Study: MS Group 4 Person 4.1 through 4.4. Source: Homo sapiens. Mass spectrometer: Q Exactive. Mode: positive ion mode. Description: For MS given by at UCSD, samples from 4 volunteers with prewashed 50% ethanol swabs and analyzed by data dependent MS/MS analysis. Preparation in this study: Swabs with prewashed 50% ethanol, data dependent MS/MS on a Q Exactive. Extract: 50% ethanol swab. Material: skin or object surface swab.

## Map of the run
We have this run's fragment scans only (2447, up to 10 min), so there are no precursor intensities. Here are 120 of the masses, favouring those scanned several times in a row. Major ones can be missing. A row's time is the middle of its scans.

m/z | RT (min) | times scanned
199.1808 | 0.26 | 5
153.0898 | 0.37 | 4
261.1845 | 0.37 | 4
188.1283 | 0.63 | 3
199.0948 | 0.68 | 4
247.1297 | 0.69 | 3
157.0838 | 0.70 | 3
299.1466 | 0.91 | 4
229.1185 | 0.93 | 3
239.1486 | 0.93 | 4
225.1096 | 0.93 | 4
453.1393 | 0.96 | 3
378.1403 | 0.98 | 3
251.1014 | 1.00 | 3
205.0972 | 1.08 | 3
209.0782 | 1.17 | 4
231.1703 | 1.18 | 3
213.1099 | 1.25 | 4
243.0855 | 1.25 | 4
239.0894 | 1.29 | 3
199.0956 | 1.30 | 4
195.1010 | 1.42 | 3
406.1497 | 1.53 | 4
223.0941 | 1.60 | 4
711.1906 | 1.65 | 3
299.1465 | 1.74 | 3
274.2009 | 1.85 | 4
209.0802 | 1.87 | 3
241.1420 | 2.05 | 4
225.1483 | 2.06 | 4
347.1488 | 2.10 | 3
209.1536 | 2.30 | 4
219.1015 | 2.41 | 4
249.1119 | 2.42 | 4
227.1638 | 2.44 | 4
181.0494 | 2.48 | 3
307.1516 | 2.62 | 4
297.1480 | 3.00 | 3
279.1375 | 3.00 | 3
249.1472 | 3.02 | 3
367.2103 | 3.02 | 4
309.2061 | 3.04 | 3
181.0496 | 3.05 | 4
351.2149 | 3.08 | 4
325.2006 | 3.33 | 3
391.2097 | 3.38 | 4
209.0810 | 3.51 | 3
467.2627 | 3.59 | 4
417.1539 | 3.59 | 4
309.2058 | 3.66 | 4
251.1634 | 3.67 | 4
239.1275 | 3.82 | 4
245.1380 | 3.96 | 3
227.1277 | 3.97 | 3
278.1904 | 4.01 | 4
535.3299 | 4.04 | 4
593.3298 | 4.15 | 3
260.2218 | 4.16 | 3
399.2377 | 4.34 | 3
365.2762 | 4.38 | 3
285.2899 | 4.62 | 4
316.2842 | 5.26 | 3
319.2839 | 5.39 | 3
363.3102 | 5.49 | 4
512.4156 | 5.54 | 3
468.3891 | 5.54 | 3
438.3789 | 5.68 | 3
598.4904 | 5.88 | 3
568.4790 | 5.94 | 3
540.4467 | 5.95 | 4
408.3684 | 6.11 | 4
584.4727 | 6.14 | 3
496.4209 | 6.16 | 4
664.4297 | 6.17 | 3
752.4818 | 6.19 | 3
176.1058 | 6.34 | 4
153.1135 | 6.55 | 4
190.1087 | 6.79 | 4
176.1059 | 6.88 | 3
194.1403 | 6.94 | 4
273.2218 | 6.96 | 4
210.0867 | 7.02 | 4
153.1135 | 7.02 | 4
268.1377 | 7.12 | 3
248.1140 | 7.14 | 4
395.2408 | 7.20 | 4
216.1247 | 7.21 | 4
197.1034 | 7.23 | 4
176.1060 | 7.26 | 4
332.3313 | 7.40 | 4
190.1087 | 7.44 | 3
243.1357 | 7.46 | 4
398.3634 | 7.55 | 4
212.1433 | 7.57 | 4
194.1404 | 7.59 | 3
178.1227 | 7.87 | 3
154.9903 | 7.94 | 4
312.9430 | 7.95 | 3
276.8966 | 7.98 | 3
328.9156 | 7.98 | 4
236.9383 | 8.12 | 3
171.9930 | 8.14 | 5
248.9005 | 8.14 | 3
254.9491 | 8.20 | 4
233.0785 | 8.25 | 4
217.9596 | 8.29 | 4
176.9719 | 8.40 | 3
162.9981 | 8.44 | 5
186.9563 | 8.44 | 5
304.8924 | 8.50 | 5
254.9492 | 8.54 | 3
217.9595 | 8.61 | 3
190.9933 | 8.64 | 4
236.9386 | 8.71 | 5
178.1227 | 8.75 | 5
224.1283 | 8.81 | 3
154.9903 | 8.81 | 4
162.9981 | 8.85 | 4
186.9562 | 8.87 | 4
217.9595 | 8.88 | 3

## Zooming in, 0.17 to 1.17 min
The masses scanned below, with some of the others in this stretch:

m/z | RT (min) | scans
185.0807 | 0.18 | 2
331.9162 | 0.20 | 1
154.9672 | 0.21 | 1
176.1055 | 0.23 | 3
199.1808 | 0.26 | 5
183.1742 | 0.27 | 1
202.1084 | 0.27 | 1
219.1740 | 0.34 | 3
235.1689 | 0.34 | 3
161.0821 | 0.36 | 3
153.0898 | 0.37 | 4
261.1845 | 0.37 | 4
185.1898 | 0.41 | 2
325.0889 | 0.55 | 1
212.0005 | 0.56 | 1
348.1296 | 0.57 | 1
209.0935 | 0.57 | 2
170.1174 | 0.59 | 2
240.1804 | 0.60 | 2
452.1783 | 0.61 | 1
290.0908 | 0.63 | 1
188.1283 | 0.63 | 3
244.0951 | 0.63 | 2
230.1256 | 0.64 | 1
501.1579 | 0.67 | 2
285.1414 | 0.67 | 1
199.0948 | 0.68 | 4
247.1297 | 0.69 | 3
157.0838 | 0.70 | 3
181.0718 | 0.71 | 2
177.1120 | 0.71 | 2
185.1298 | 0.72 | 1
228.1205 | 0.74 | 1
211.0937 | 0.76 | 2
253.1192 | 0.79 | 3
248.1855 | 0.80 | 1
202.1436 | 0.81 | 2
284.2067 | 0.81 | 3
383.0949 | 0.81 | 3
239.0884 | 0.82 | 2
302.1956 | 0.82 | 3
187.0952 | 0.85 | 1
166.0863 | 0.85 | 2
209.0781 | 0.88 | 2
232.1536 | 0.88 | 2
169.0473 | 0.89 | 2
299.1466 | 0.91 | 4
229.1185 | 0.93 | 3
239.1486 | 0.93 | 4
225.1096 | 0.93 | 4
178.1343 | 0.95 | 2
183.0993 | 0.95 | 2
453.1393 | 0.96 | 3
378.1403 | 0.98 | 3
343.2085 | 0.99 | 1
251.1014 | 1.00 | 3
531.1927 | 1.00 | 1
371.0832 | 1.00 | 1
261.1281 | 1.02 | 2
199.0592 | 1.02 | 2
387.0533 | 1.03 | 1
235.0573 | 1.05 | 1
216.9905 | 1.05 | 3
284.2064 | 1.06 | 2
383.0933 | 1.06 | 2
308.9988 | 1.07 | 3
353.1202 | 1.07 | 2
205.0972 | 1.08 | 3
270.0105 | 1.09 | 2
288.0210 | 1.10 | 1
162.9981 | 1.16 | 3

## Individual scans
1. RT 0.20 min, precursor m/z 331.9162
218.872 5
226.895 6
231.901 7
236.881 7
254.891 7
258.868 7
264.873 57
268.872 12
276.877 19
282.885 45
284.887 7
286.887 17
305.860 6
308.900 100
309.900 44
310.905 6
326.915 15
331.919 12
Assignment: Likely inorganic or metal-containing ion. Confidence 0.80.

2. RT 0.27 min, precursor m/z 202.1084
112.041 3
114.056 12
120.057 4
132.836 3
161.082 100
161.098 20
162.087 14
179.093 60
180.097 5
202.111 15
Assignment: Composition C10H12N5+; not identified further.

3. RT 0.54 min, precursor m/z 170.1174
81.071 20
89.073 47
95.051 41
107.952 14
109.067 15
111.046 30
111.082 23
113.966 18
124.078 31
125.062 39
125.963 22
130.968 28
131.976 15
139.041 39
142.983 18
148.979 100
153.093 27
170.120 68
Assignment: No confident formula. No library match.

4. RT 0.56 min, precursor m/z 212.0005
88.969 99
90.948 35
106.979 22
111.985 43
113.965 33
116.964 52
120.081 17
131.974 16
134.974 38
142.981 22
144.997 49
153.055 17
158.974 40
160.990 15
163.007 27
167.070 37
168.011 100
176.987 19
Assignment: Reads as iron adduct ion (FeC7H10NO3+). Confidence 0.93.

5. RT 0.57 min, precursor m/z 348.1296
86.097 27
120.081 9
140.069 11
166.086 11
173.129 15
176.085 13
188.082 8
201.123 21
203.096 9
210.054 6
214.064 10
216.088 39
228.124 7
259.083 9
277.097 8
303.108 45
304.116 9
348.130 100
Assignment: Tentatively Kinetin Riboside, OCC1OC(n2cnc3c(NCc4ccco4)ncnc32)C(O)C1O (C15H17N5O5, [M+H]+). Confidence 0.52.
Ranked candidates for C15H17N5O5 [M+H]+:
Kinetin Riboside, OCC1OC(n2cnc3c(NCc4ccco4)ncnc32)C(O)C1O (0.52)
none of these (0.48)
Fragment ions:
86.097 C5H12N+
120.081 C8H10N+
140.069 C5H8N4O+•
166.086 C9H12NO2+
188.082 C10H10N3O+
210.054 C11H6N4O+•
216.088 C10H10N5O+
259.083 C12H11N4O3+ (loss of C3H7NO2)
303.108 C14H15N4O4+ (loss of CH3NO)
304.116 C14H16N4O4+•
348.130 C15H18N5O5+ precursor

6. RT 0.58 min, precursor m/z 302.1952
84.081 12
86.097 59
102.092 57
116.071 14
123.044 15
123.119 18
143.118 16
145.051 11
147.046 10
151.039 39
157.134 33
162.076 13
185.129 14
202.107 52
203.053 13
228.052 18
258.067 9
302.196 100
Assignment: Tentatively CC1(C)CC(OC(=O)CCC(=O)O)CC(C)(C)N1CCO (C15H27NO5, [M+H]+). A better scan would help confirm this. Confidence 0.56.
Ranked candidates for C15H27NO5 [M+H]+:
CC1(C)CC(OC(=O)CCC(=O)O)CC(C)(C)N1CCO (0.56)
none of these (0.44)
Fragment ions:
84.081 C5H10N+
86.097 C5H12N+
102.092 C5H12NO+
116.071 C5H10NO2+
123.044 C7H7O2+
151.039 C8H7O3+
162.076 C6H12NO4+
202.107 C9H16NO4+
302.196 C15H28NO5+ precursor

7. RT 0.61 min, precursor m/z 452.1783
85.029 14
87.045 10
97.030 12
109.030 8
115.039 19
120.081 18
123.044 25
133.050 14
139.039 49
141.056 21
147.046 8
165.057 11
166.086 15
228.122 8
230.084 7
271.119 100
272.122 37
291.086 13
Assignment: Tentatively COc1cc(OC2OC(COC3OCC(O)(CO)C3O)C(O)C(O)C2O)ccc1O or a related isomer (C18H26O12, [M+NH4]+). Confidence 0.51.
Fragment ions:
85.029 C4H5O2+
115.039 C5H7O3+
123.044 C7H7O2+
133.050 C5H9O4+
139.039 C7H7O3+
165.057 C12H7N+•
166.086 C9H12NO2+
271.119 C13H19O6+
291.086 C15H15O6+

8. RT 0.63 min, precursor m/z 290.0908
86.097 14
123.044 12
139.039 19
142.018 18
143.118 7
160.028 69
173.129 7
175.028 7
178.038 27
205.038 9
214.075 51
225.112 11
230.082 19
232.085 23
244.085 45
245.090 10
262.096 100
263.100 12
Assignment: Likely metal adduct ion. Confidence 0.57.

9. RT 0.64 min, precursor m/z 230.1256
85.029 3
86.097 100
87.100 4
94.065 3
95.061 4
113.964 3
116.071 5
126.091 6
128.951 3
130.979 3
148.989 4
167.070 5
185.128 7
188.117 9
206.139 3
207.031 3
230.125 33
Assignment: Fragments with one fitting formula: 126.091 C7H12NO+, 86.097 C5H12N+. No confident formula. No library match.

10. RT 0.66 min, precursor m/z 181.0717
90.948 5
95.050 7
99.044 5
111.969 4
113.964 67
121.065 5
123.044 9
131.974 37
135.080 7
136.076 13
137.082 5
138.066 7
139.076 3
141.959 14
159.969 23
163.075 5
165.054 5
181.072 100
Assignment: Tentative composition C7H9N4O2+. Much of the strong signal is not assigned to this ion.

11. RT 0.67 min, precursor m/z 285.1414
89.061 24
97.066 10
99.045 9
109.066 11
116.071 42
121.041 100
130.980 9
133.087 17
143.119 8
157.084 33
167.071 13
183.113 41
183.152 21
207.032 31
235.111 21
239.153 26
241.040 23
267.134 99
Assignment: Fragments with one fitting formula: 116.071 C5H10NO2+. No confident formula. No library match.

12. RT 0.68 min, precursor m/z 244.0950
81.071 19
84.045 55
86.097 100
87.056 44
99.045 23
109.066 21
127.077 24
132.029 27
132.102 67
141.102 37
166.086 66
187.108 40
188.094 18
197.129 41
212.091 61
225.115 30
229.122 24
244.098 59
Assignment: Fragments with one fitting formula: 141.102 C7H13N2O+, 132.102 C6H14NO2+, 87.056 C3H7N2O+, 86.097 C5H12N+, 84.045 C4H6NO+. No confident formula. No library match.

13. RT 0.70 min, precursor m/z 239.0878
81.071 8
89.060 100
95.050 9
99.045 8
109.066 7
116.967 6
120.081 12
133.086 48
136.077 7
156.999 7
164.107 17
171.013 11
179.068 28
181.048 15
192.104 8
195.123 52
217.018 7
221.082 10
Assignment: Neutral losses: C2H4O2 to 179.068. Fragments with one fitting formula: 133.086 C6H13O3+, 89.060 C4H9O2+. No confident formula. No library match.

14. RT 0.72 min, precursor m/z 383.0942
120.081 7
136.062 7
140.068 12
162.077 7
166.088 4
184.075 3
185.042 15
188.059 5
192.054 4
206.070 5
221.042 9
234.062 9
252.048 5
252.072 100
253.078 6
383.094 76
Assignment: Tentative composition C15H20NaO10+. Much of the strong signal is not assigned to this ion.

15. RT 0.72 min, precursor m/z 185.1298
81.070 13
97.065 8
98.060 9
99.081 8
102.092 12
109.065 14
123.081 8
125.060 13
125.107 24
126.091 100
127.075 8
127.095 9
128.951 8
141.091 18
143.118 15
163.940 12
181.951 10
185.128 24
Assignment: Fragments with one fitting formula: 143.118 C7H15N2O+, 141.091 C8H13O2+, 127.075 C7H11O2+, 126.091 C7H12NO+, 125.107 C7H13N2+, 125.060 C7H9O2+, 123.081 C8H11O+, 109.065 C7H9O+, 102.092 C5H12NO+, 99.081 C6H11O+, 98.060 C5H8NO+, 97.065 C6H9O+, 81.070 C6H9+. No confident formula. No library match.

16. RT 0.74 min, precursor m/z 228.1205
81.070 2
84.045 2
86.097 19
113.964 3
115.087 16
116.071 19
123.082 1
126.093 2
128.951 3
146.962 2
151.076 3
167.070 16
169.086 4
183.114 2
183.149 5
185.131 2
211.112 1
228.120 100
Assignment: Tentative composition C9H19NNaO4+. Another ion of the same compound would help confirm this.

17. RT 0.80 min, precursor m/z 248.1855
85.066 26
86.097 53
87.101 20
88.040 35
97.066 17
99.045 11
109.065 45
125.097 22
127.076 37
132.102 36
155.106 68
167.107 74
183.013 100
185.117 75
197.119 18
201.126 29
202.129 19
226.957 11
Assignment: Tentative composition C12H26NO4+. A better scan would help confirm this. Confidence 0.76.
Fragment ions:
97.066 C6H9O+
109.065 C7H9O+
127.076 C7H11O2+
155.106 C9H15O2+
167.107 C10H15O2+
185.117 C10H17O3+

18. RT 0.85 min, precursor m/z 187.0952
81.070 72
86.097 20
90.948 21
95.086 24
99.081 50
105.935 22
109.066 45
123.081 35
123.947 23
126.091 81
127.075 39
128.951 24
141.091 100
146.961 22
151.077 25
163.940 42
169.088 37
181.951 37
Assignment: Neutral losses: CH2O2 to 141.091, C2H4O2 to 127.075. Fragments with one fitting formula: 141.091 C8H13O2+, 127.075 C7H11O2+, 126.091 C7H12NO+, 123.081 C8H11O+, 99.081 C6H11O+, 95.086 C7H11+, 81.070 C6H9+. No confident formula. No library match.

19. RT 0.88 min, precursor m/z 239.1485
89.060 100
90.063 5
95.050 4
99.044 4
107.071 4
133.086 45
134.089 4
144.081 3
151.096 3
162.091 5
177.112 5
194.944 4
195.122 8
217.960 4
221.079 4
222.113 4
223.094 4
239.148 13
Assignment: Tentatively pentaethylene glycol, OCCOCCOCCOCCOCCO (C10H22O6, [M+H]+). Confidence 0.52.
Ranked candidates for C10H22O6 [M+H]+:
pentaethylene glycol, OCCOCCOCCOCCOCCO (0.52)
none of these (0.48)
Fragment ions:
89.060 C4H9O2+
107.071 C4H11O3+
133.086 C6H13O3+
177.112 C8H17O4+ (loss of C2H6O2)
195.122 C8H19O5+ (loss of C2H4O)
239.148 C10H23O6+ precursor

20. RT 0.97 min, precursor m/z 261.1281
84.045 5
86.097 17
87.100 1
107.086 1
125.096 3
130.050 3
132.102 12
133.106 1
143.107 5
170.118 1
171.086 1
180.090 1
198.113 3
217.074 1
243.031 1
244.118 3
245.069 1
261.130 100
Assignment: Fragments with one fitting formula: 143.107 C8H15O2+, 132.102 C6H14NO2+, 130.050 C5H8NO3+, 125.096 C8H13O+, 107.086 C8H11+, 86.097 C5H12N+, 84.045 C4H6NO+. No confident formula. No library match.

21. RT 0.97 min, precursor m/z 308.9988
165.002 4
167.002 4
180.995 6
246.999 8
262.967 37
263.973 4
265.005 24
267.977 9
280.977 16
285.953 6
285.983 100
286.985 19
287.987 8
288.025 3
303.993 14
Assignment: Reads as iron adduct ion (FeC11H13N2O3S+). Confidence 0.74.

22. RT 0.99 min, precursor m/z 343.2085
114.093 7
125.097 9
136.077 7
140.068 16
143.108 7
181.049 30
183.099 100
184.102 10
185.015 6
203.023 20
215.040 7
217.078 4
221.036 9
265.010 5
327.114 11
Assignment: Tentative composition C16H32NaO6+. Confidence 0.85.
Fragment ions:
125.097 C8H13O+
183.099 C8H16NaO3+

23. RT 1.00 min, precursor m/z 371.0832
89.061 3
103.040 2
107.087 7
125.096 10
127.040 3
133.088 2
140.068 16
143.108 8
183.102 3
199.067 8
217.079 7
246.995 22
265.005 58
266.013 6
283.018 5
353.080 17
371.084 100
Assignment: Fragments with one fitting formula: 125.096 C8H13O+. Tentative formulas, best first: C13H15N4O9+ 0.23. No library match.

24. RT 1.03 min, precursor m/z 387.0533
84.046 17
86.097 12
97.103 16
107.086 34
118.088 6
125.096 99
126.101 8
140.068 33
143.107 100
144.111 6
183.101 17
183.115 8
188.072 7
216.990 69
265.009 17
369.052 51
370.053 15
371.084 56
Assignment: Fragments with one fitting formula: 143.107 C8H15O2+, 125.096 C8H13O+, 107.086 C8H11+. No confident formula. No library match.

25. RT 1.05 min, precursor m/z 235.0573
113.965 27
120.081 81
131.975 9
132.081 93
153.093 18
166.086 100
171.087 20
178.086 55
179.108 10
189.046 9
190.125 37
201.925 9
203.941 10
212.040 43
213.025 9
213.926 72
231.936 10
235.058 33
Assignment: Fragments with one fitting formula: 171.087 C6H11N4O2+. No confident formula. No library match.

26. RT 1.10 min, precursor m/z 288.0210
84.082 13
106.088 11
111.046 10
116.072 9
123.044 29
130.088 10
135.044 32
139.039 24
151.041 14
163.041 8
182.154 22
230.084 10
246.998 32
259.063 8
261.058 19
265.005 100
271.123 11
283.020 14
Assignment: No confident formula. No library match.

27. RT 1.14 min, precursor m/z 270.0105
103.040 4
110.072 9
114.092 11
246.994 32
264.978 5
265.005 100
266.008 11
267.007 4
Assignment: No confident formula. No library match.

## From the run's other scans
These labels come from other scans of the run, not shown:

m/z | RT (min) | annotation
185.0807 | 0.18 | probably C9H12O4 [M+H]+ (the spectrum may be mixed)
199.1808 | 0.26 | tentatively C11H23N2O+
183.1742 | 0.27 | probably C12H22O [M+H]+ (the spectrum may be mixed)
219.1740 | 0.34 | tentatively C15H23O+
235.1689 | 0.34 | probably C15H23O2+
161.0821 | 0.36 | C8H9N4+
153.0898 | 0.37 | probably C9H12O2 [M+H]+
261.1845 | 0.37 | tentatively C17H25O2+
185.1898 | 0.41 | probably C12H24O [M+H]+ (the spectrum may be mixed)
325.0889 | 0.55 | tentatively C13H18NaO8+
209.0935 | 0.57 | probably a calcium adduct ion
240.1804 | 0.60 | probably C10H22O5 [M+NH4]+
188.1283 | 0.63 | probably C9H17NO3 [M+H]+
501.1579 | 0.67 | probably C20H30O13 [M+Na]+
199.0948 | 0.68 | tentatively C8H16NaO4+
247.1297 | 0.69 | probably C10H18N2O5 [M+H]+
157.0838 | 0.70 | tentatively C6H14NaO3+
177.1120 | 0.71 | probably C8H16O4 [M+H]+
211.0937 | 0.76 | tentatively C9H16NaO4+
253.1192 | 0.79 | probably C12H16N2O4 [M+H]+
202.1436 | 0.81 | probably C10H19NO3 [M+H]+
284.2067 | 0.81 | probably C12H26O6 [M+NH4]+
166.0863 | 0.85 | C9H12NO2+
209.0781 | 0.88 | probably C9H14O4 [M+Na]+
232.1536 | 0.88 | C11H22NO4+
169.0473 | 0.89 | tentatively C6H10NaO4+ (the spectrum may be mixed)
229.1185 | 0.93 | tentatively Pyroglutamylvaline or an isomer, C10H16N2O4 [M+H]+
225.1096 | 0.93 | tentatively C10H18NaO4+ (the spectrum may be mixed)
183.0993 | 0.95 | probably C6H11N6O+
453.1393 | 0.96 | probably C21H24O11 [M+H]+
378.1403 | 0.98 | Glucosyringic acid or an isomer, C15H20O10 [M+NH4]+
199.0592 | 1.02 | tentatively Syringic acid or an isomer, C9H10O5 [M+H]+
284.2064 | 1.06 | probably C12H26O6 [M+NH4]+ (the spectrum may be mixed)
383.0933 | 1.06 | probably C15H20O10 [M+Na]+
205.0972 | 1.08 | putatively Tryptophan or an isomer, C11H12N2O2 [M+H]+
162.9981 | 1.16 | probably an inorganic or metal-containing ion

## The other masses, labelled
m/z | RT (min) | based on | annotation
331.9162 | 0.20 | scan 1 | probably an inorganic or metal-containing ion
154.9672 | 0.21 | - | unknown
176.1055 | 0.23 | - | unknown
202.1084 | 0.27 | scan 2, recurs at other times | probably C10H12N5+ (perhaps background, or a peak's tail)
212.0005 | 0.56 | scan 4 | probably an iron adduct ion
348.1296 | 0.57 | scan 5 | tentatively Kinetin Riboside, C15H17N5O5 [M+H]+
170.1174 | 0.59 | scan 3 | unknown
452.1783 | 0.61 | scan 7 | tentatively COc1cc(OC2OC(COC3OCC(O)(CO)C3O)C(O)C(O)C2O)ccc1O or an isomer, C18H26O12 [M+NH4]+
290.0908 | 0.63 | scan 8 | probably a metal adduct ion
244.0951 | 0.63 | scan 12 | unknown
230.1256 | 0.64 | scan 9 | unknown
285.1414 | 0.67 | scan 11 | unknown
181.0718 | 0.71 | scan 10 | tentatively C7H9N4O2+ (the spectrum may be mixed)
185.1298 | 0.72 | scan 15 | unknown
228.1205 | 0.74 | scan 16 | tentatively C9H19NNaO4+
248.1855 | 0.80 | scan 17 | tentatively C12H26NO4+
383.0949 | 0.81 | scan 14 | tentatively C15H20NaO10+ (the spectrum may be mixed)
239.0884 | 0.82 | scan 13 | unknown
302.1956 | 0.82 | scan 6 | tentatively CC1(C)CC(OC(=O)CCC(=O)O)CC(C)(C)N1CCO, C15H27NO5 [M+H]+, usually a lab contaminant
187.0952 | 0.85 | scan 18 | unknown
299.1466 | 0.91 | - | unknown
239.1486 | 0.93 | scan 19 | tentatively pentaethylene glycol, C10H22O6 [M+H]+, usually a lab contaminant
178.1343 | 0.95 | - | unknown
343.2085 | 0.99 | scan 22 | tentatively C16H32NaO6+
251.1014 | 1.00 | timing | probably [M+Na]+ of the molecule that gives 229.1185 (tentatively Pyroglutamylvaline or an isomer)
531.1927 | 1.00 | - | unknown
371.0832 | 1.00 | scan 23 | unknown
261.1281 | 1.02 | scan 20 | unknown
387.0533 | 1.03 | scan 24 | unknown
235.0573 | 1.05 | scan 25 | unknown
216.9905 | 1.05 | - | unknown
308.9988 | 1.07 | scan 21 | probably an iron adduct ion
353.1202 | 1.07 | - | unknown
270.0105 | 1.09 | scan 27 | unknown
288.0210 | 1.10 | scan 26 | unknown

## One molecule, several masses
- At 0.93 min, 2 masses probably come from one molecule, tentatively Pyroglutamylvaline or an isomer (C10H16N2O4): 229.1185 [M+H]+ and 251.1014 [M+Na]+.